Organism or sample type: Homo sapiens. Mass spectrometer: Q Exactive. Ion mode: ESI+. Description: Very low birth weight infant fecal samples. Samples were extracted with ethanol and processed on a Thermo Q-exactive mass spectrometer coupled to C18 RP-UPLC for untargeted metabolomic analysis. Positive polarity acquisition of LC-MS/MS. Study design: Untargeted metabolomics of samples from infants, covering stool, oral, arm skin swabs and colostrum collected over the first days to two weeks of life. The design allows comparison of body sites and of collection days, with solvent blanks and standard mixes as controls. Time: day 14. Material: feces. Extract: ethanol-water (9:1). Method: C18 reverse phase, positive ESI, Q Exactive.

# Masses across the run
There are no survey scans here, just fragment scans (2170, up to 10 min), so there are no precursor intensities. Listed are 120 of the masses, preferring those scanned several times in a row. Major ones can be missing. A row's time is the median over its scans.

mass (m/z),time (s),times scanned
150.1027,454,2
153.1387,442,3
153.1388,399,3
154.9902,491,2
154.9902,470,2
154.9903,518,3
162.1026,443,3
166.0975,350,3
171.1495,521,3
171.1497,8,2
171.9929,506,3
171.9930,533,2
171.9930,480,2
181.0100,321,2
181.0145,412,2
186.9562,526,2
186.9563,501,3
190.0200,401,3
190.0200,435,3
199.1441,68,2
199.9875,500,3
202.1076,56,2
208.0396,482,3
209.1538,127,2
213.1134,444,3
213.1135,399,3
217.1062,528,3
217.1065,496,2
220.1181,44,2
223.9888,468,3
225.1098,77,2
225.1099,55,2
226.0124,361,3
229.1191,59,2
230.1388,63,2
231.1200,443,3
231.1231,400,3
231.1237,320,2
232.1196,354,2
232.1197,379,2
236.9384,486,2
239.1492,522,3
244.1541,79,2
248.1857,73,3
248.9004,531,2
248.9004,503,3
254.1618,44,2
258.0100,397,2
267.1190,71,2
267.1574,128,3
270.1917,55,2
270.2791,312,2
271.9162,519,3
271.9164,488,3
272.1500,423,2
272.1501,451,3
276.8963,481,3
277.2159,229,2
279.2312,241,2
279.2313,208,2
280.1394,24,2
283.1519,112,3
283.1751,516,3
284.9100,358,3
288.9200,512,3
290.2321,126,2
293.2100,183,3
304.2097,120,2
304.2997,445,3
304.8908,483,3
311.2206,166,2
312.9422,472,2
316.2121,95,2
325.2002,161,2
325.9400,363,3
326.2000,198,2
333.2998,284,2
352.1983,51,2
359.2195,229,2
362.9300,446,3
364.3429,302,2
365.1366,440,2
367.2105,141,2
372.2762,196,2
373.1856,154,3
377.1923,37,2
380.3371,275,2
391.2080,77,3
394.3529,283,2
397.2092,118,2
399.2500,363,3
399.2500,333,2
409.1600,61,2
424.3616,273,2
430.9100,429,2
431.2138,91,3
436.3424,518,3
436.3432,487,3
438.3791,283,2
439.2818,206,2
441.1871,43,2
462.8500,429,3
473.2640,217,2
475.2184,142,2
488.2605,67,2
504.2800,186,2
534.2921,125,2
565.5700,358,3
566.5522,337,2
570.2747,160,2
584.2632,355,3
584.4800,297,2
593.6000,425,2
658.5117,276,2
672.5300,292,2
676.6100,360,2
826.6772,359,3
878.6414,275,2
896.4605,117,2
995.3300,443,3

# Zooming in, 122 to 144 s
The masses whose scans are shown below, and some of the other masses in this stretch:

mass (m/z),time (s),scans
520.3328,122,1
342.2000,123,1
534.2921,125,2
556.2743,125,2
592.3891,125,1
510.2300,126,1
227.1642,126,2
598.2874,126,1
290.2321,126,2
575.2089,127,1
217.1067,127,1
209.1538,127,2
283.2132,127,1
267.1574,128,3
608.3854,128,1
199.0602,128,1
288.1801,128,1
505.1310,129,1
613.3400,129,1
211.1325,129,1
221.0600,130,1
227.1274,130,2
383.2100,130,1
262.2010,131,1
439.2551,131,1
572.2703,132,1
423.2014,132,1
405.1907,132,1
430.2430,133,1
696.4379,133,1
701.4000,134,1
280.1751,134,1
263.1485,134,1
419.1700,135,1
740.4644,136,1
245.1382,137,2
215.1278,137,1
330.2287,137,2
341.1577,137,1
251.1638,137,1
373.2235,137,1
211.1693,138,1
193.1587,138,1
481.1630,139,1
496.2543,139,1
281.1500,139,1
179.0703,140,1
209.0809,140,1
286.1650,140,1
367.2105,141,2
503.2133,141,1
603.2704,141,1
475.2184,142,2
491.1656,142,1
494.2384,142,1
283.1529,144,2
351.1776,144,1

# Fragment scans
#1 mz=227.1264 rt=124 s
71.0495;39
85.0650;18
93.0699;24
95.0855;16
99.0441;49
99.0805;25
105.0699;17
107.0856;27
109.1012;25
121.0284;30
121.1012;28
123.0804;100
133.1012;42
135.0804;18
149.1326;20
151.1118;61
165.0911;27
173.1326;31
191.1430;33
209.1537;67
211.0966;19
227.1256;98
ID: Low-mass fragments fit 173.1326 C13H17+, 149.1326 C11H17+, 133.1012 C10H13+, 121.1012 C9H13+, 109.1012 C8H13+, 107.0856 C8H11+, 105.0699 C8H9+, 95.0855 C7H11+, 93.0699 C7H9+, 71.0495 C4H7O+.

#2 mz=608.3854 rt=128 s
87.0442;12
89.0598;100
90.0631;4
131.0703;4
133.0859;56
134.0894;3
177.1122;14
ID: Level 3: C26H54O14 | [M+NH4]+ | HO-PEG13-OH or isomer | OCCOCCOCCOCCOCCOCCOCCOCCOCCOCCOCCOCCOCCO.
Annotated peaks: m/z 177.1122 C8H17O4+; m/z 133.0859 C6H13O3+; m/z 89.0598 C4H9O2+; m/z 87.0442 C4H7O2+

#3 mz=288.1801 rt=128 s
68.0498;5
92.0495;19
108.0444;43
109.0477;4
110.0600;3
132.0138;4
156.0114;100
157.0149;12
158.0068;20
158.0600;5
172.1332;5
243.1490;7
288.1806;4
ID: Best ion formula, uncertain: C14H26NO5+. A better scan would help confirm this. Much of the strong signal is not assigned to this ion.

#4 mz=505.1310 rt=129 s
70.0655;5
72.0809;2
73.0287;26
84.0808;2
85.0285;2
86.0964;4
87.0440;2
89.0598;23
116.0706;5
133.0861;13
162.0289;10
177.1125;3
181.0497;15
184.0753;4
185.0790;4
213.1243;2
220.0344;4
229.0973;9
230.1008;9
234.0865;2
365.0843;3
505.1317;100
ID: Low-mass fragments fit 116.0706 C5H10NO2+, 89.0598 C4H9O2+, 87.0440 C4H7O2+, 86.0964 C5H12N+, 85.0285 C4H5O2+, 84.0808 C5H10N+, 73.0287 C3H5O2+, 72.0809 C4H10N+, 70.0655 C4H8N+. Often a marker: 89.0598 (polyethylene glycol unit), 70.0655 (proline immonium); isomers are possible.

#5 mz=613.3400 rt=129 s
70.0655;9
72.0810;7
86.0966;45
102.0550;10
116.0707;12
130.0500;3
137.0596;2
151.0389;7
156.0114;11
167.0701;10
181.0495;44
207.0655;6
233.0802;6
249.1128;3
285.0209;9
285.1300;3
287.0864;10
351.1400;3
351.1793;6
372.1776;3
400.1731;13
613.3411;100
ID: Elutes with scan 2, and together they fit one molecule, C26H54O14, as [M+NH4]+ there and [M+Na]+ here. Going by this scan only: Low-mass fragments fit 130.0500 C5H8NO3+, 116.0707 C5H10NO2+, 102.0550 C4H8NO2+, 86.0966 C5H12N+, 72.0810 C4H10N+, 70.0655 C4H8N+. Often a marker: 70.0655 (proline immonium); isomers are possible.

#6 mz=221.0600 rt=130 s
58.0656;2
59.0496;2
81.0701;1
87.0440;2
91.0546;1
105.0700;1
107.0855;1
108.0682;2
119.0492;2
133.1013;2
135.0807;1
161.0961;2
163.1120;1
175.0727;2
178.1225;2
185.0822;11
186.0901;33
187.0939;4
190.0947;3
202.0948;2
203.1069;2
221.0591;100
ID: C10H10ClN4+; most likely C10H9ClN4 as [M+H]+. No structure assigned. A better scan would help confirm this. (p = 0.85).
Chance of each structure for C10H9ClN4 [M+H]+: 22% 4-N-(5-chloropyrimidin-2-yl)benzene-1,4-diamine, Nc1ccc(Nc2ncc(Cl)cn2)cc1; 10% Nc1ccc(Nc2nccc(Cl)n2)cc1 (in silico); 3% 4-N-(6-chloropyridazin-3-yl)benzene-1,4-diamine, Nc1ccc(Nc2ccc(Cl)nn2)cc1; 65% not listed
Annotated peaks: m/z 221.0591 precursor; m/z 186.0901 C10H10N4+•; m/z 185.0822 C10H9N4+ loss of HCl

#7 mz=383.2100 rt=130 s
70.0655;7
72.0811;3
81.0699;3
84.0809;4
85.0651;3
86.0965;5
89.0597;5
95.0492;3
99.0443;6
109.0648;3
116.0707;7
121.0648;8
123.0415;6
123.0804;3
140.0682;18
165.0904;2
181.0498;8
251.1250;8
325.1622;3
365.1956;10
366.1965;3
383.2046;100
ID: Low-mass fragments fit 116.0707 C5H10NO2+, 99.0443 C5H7O2+, 89.0597 C4H9O2+, 86.0965 C5H12N+, 85.0651 C5H9O+, 84.0809 C5H10N+, 81.0699 C6H9+, 72.0811 C4H10N+, 70.0655 C4H8N+. Often a marker: 89.0597 (polyethylene glycol unit), 86.0965 (leucine or isoleucine immonium), 84.0809 (lysine or pipecolate immonium); isomers are possible.

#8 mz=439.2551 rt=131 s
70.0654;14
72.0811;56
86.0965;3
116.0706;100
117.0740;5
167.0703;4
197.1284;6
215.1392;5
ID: C21H35N4O6+; most likely C21H34N4O6 as [M+H]+. No structure assigned. (p = 0.83).
Annotated peaks: m/z 215.1392 C10H19N2O3+; m/z 197.1284 C10H17N2O2+; m/z 167.0703 C9H11O3+; m/z 116.0706 C5H10NO2+; m/z 72.0811 C4H10N+; m/z 70.0654 C4H8N+

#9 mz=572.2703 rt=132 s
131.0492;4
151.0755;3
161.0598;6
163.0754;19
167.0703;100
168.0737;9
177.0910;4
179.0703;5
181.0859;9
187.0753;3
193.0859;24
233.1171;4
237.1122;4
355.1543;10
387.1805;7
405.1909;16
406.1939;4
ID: [M+NH4]+ of C27H38O12; a weak lead is Ssioriside, COc1cc(CC(CO)C(COC2OCC(O)C(O)C2O)Cc2cc(OC)c(O)c(OC)c2)cc(OC)c1O or something close to it. (p = 0.69). Likely class: Lignan glycosides.
Annotated peaks: m/z 405.1909 C22H29O7+; m/z 233.1171 C14H17O3+; m/z 193.0859 C11H13O3+; m/z 181.0859 C10H13O3+; m/z 179.0703 C10H11O3+; m/z 167.0703 C9H11O3+; m/z 163.0754 C10H11O2+; m/z 161.0598 C10H9O2+

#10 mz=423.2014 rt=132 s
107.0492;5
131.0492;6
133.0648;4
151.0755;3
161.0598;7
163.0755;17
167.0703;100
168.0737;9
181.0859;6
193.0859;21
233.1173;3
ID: Tentatively 5,5'-Dimethoxysecoisolariciresinol, COc1cc(CC(CO)C(CO)Cc2cc(OC)c(O)c(OC)c2)cc(OC)c1O (C22H30O8, [M+H]+). (p = 0.56). Likely class: Dibenzylbutane lignans.
Chance of each structure for C22H30O8 [M+H]+: 56% 5,5'-Dimethoxysecoisolariciresinol, COc1cc(CC(CO)C(CO)Cc2cc(OC)c(O)c(OC)c2)cc(OC)c1O; 4% COc1cc(CC(O)C(O)CC(O)CCc2cc(OC)c(O)c(OC)c2)ccc1O; 40% not listed
Annotated peaks: m/z 193.0859 C11H13O3+; m/z 181.0859 C10H13O3+; m/z 167.0703 C9H11O3+; m/z 163.0755 C10H11O2+; m/z 161.0598 C10H9O2+; m/z 131.0492 C9H7O+; m/z 107.0492 C7H7O+

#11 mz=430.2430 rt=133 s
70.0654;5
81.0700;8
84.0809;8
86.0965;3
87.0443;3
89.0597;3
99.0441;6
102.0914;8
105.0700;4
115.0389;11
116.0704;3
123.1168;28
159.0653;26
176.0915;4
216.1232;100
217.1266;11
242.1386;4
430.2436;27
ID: Likely COC(=O)CCC(=O)OCCN1C(C)(C)CC(OC(=O)CCC(=O)OC)CC1(C)C (C21H35NO8, [M+H]+). (p = 0.77). Likely class: Carboxylic acids and derivatives.
Chance of each structure for C21H35NO8 [M+H]+: 77% COC(=O)CCC(=O)OCCN1C(C)(C)CC(OC(=O)CCC(=O)OC)CC1(C)C; 23% not listed
Annotated peaks: m/z 430.2436 precursor; m/z 242.1386 C12H20NO4+; m/z 216.1232 C10H18NO4+; m/z 176.0915 C7H14NO4+; m/z 159.0653 C7H11O4+ (piece *CCOC(=O)CCC(=O)OC); m/z 123.1168 C9H15+; m/z 115.0389 C5H7O3+ (piece *C(=O)CCC(=O)OC); m/z 102.0914 C5H12NO+; m/z 99.0441 C5H7O2+; m/z 84.0809 C5H10N+ tetrahydropyridinium (piperidine type); m/z 81.0700 C6H9+; m/z 70.0654 C4H8N+

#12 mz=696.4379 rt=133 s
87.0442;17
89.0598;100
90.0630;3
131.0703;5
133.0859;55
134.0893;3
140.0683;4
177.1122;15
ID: Likely HO-PEG15-OH, OCCOCCOCCOCCOCCOCCOCCOCCOCCOCCOCCOCCOCCOCCOCCO (C30H62O16, [M+NH4]+). (p = 0.89). Likely class: Organooxygen compounds.
Chance of each structure for C30H62O16 [M+NH4]+: 89% HO-PEG15-OH, OCCOCCOCCOCCOCCOCCOCCOCCOCCOCCOCCOCCOCCOCCOCCO; 11% not listed
Annotated peaks: m/z 177.1122 C8H17O4+ (piece *CCOCCOCCOCCO); m/z 133.0859 C6H13O3+ (piece *CCOCCOCCO); m/z 131.0703 C6H11O3+; m/z 89.0598 C4H9O2+ (piece *CCOCCO); m/z 87.0442 C4H7O2+

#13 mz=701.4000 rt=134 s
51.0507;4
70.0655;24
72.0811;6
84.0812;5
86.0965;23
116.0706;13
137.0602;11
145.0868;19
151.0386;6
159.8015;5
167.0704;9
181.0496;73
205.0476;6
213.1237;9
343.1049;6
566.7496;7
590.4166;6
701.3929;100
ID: Low-mass fragments fit 145.0868 C7H13O3+, 116.0706 C5H10NO2+, 86.0965 C5H12N+, 84.0812 C5H10N+, 72.0811 C4H10N+, 70.0655 C4H8N+. Often a marker: 86.0965 (leucine or isoleucine immonium), 70.0655 (proline immonium); isomers are possible.

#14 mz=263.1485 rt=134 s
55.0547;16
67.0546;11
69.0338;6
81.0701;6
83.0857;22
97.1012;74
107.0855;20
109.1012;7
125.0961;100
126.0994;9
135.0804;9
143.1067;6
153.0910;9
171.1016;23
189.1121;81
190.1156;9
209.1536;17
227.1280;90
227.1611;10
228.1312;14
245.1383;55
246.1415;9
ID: Level 3: C12H22O6 | [M+H]+ | MG 9:1;O2 or isomer. Belongs to monoacylglycerol.
Annotated peaks: m/z 245.1383 C12H21O5+ loss of H2O; m/z 227.1280 C12H19O4+ loss of 2 H2O; m/z 189.1121 C9H17O4+ loss of C3H6O2; m/z 171.1016 C9H15O3+ loss of C3H8O3; m/z 153.0910 C9H13O2+; m/z 143.1067 C8H15O2+; m/z 135.0804 C9H11O+; m/z 125.0961 C8H13O+; m/z 109.1012 C8H13+; m/z 107.0855 C8H11+; m/z 97.1012 C7H13+; m/z 83.0857 C6H11+; m/z 81.0701 C6H9+; m/z 69.0338 C4H5O+; m/z 67.0546 C5H7+; m/z 55.0547 C4H7+

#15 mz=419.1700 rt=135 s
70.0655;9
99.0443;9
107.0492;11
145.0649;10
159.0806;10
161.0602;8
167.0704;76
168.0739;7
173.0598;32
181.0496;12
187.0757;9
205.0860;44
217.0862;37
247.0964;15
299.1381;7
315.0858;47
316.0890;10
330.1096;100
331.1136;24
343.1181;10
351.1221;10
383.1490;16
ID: Tentatively syringaresinol, COc1cc(C2OCC3C(c4cc(OC)c(O)c(OC)c4)OCC23)cc(OC)c1O (C22H26O8, [M+H]+). (p = 0.65).
Chance of each structure for C22H26O8 [M+H]+: 65% syringaresinol, COc1cc(C2OCC3C(c4cc(OC)c(O)c(OC)c4)OCC23)cc(OC)c1O; 35% not listed
Annotated peaks: m/z 383.1490 C22H23O6+ loss of 2 H2O; m/z 351.1221 C21H19O5+; m/z 343.1181 C19H19O6+ loss of C3H8O2; m/z 330.1096 C18H18O6+•; m/z 315.0858 C17H15O6+; m/z 247.0964 C14H15O4+; m/z 217.0862 C13H13O3+; m/z 205.0860 C12H13O3+; m/z 187.0757 C12H11O2+; m/z 181.0496 C9H9O4+; m/z 173.0598 C11H9O2+; m/z 167.0704 C9H11O3+; m/z 161.0602 C10H9O2+; m/z 159.0806 C11H11O+; m/z 145.0649 C10H9O+; m/z 107.0492 C7H7O+; m/z 99.0443 C5H7O2+

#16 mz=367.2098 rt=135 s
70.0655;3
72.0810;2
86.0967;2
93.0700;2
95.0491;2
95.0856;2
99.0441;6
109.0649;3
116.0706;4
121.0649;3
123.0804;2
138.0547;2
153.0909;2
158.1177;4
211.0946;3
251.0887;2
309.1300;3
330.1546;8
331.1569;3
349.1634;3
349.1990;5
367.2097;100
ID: Mass differences fit H2O to 349.1990. Low-mass fragments fit 116.0706 C5H10NO2+, 95.0856 C7H11+, 93.0700 C7H9+, 86.0967 C5H12N+, 72.0810 C4H10N+, 70.0655 C4H8N+. Often a marker: 86.0967 (leucine or isoleucine immonium), 70.0655 (proline immonium); isomers are possible.

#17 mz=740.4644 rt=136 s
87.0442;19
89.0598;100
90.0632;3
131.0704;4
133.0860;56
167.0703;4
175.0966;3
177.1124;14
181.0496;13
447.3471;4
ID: Likely HO-PEG16-OH, OCCOCCOCCOCCOCCOCCOCCOCCOCCOCCOCCOCCOCCOCCOCCOCCO (C32H66O17, [M+NH4]+). (p = 0.83). Likely class: Organooxygen compounds.
Chance of each structure for C32H66O17 [M+NH4]+: 83% HO-PEG16-OH, OCCOCCOCCOCCOCCOCCOCCOCCOCCOCCOCCOCCOCCOCCOCCOCCO; 17% not listed
Annotated peaks: m/z 181.0496 C9H9O4+; m/z 177.1124 C8H17O4+ (piece *CCOCCOCCOCCO); m/z 167.0703 C9H11O3+; m/z 133.0860 C6H13O3+ (piece *CCOCCOCCO); m/z 131.0704 C6H11O3+; m/z 89.0598 C4H9O2+ (piece *CCOCCO); m/z 87.0442 C4H7O2+

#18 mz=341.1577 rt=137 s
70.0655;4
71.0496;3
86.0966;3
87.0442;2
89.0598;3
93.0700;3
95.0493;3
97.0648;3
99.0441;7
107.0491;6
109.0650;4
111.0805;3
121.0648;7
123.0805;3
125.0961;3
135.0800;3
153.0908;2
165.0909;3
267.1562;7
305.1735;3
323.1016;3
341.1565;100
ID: Mass differences fit C2H2O3 to 267.1562. Low-mass fragments fit 93.0700 C7H9+, 89.0598 C4H9O2+, 87.0442 C4H7O2+, 86.0966 C5H12N+, 71.0496 C4H7O+, 70.0655 C4H8N+. Often a marker: 89.0598 (polyethylene glycol unit), 86.0966 (leucine or isoleucine immonium), 70.0655 (proline immonium); isomers are possible.

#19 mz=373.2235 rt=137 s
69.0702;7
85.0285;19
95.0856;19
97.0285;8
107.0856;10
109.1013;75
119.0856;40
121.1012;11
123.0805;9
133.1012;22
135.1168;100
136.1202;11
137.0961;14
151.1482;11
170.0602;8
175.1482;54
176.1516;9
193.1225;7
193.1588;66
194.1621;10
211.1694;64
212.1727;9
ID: C19H33O7+; most likely C19H32O7 as [M+H]+. No structure assigned. (p = 0.98). Likely class: Fatty Acyls.
Chance of each structure for C19H32O7 [M+H]+: 12% CC1=CC(=O)CC(C)(C)C1CCC(C)OC1OC(CO)C(O)C(O)C1O; 88% not listed
Annotated peaks: m/z 211.1694 C13H23O2+; m/z 193.1588 C13H21O+; m/z 193.1225 C12H17O2+; m/z 175.1482 C13H19+; m/z 151.1482 C11H19+; m/z 137.0961 C9H13O+; m/z 135.1168 C10H15+; m/z 133.1012 C10H13+; m/z 123.0805 C8H11O+; m/z 121.1012 C9H13+; m/z 119.0856 C9H11+; m/z 109.1013 C8H13+; m/z 107.0856 C8H11+; m/z 97.0285 C5H5O2+; m/z 95.0856 C7H11+; m/z 85.0285 C4H5O2+; m/z 69.0702 C5H9+

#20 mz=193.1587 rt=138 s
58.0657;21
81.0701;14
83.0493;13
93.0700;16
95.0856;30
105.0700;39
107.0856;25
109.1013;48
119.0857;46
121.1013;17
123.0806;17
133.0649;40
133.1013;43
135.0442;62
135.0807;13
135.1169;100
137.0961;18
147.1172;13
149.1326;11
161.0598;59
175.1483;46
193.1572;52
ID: Mass differences fit H2O to 175.1483, C2H6O to 147.1172, C4H8 to 137.0961. Low-mass fragments fit 149.1326 C11H17+, 147.1172 C11H15+, 135.1169 C10H15+, 135.0807 C9H11O+, 133.1013 C10H13+, 121.1013 C9H13+, 119.0857 C9H11+, 109.1013 C8H13+, 107.0856 C8H11+, 105.0700 C8H9+, 95.0856 C7H11+, 93.0700 C7H9+, 83.0493 C5H7O+, 81.0701 C6H9+.

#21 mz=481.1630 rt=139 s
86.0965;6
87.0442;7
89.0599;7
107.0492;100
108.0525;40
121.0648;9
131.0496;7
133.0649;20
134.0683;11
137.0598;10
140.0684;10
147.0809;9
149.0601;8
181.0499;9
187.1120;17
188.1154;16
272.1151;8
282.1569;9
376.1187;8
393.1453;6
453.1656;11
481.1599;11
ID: Low-mass fragments fit 89.0599 C4H9O2+, 87.0442 C4H7O2+, 86.0965 C5H12N+.

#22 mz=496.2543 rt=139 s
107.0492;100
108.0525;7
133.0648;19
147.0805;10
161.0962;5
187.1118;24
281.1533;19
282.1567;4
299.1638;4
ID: [M+NH4]+ of C25H34O9; a weak lead is OCC1OC(OC(CCc2ccc(O)cc2)CC(O)CCc2ccc(O)cc2)C(O)C(O)C1O or something close to it. (p = 0.52).
Annotated peaks: m/z 187.1118 C13H15O+; m/z 161.0962 C11H13O+; m/z 147.0805 C10H11O+; m/z 133.0648 C9H9O+; m/z 107.0492 C7H7O+

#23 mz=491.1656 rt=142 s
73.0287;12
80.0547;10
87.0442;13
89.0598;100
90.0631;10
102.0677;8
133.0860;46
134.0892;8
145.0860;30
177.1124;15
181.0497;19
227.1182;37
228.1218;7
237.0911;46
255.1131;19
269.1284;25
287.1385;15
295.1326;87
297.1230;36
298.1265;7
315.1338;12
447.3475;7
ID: Mass differences fit C6H8O6 to 315.1338. Low-mass fragments fit 89.0598 C4H9O2+, 87.0442 C4H7O2+, 73.0287 C3H5O2+. Often a marker: 89.0598 (polyethylene glycol unit); isomers are possible. Ranked ion formulas (unconfirmed): C23H27N2O10+, score 0.17.

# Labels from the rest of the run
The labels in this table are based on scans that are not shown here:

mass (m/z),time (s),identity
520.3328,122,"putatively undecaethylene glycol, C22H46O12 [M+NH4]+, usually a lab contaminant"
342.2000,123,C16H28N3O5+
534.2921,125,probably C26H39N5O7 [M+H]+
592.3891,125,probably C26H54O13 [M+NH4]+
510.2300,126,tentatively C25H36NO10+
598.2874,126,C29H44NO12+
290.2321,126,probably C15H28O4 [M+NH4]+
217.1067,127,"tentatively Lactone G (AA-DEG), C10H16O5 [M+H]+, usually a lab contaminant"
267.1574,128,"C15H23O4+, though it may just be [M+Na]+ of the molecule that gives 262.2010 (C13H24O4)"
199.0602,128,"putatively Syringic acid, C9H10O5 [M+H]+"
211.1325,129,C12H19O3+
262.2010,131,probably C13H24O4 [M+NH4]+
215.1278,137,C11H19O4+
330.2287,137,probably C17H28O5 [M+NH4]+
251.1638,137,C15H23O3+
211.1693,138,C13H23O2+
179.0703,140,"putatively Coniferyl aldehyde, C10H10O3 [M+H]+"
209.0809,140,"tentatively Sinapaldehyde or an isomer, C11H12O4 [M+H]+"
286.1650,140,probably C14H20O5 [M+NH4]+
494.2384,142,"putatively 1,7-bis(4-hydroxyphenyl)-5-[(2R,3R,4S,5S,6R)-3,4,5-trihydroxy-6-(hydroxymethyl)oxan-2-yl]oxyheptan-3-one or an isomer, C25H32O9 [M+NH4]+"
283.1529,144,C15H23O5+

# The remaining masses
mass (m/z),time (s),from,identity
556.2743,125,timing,probably [M+Na]+ of the molecule that gives 534.2921 (C26H39N5O7)
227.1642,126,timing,probably [M+H-H2O]+ of the molecule that gives 262.2010 (C13H24O4)
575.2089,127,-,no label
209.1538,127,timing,probably [M+H-2H2O]+ of the molecule that gives 262.2010 (C13H24O4)
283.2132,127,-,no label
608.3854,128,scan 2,"tentatively HO-PEG13-OH or an isomer, C26H54O14 [M+NH4]+, usually a lab contaminant"
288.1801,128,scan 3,tentatively C14H26NO5+ (the spectrum may be mixed)
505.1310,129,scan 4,no label
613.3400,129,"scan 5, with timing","probably [M+Na]+ of the molecule that gives 608.3854 (tentatively HO-PEG13-OH or an isomer), usually a lab contaminant"
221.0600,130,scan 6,probably C10H9ClN4 [M+H]+
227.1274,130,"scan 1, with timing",probably [M+H-2H2O]+ of the molecule that gives 263.1485 (tentatively MG 9:1;O2 or an isomer)
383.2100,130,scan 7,no label
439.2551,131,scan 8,probably C21H34N4O6 [M+H]+
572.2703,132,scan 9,"tentatively Ssioriside or an isomer, C27H38O12 [M+NH4]+"
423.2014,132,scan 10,"tentatively 5,5'-Dimethoxysecoisolariciresinol, C22H30O8 [M+H]+"
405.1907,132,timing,"probably [M+H-H2O]+ of the molecule that gives 423.2014 (tentatively 5,5'-Dimethoxysecoisolariciresinol)"
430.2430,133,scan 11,"likely COC(=O)CCC(=O)OCCN1C(C)(C)CC(OC(=O)CCC(=O)OC)CC1(C)C, C21H35NO8 [M+H]+, usually a lab contaminant"
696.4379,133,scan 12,"likely HO-PEG15-OH, C30H62O16 [M+NH4]+, usually a lab contaminant"
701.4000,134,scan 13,no label
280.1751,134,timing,probably [M+NH4]+ of the molecule that gives 263.1485 (tentatively MG 9:1;O2 or an isomer)
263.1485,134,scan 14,"tentatively MG 9:1;O2 or an isomer, C12H22O6 [M+H]+"
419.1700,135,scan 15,"tentatively syringaresinol, C22H26O8 [M+H]+"
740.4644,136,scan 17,"likely HO-PEG16-OH, C32H66O17 [M+NH4]+, usually a lab contaminant"
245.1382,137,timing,probably [M+H-H2O]+ of the molecule that gives 263.1485 (tentatively MG 9:1;O2 or an isomer)
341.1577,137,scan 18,no label
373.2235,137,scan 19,probably C19H32O7 [M+H]+
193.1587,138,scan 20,no label
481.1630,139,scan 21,no label
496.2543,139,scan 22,"tentatively OCC1OC(OC(CCc2ccc(O)cc2)CC(O)CCc2ccc(O)cc2)C(O)C(O)C1O or an isomer, C25H34O9 [M+NH4]+"
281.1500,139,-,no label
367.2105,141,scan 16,no label
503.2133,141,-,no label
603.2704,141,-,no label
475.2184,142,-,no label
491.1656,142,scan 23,no label
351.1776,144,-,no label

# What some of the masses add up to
- At 125 s, 2 masses probably come from one molecule, C26H39N5O7: 534.2921 [M+H]+ and 556.2743 [M+Na]+.
- At 128 s, 2 masses probably come from one molecule, tentatively HO-PEG13-OH or an isomer (C26H54O14), usually a lab contaminant: 608.3854 [M+NH4]+ and 613.3400 [M+Na]+.
- At 131 s, 3 masses probably come from one molecule, C13H24O4: 262.2010 [M+NH4]+, 227.1642 [M+H-H2O]+ and 209.1538 [M+H-2H2O]+.
- At 132 s, 2 masses probably come from one molecule, tentatively 5,5'-Dimethoxysecoisolariciresinol (C22H30O8): 423.2014 [M+H]+ and 405.1907 [M+H-H2O]+.
- At 134 s, 4 masses probably come from one molecule, tentatively MG 9:1;O2 or an isomer (C12H22O6): 263.1485 [M+H]+, 280.1751 [M+NH4]+, 245.1382 [M+H-H2O]+ and 227.1274 [M+H-2H2O]+.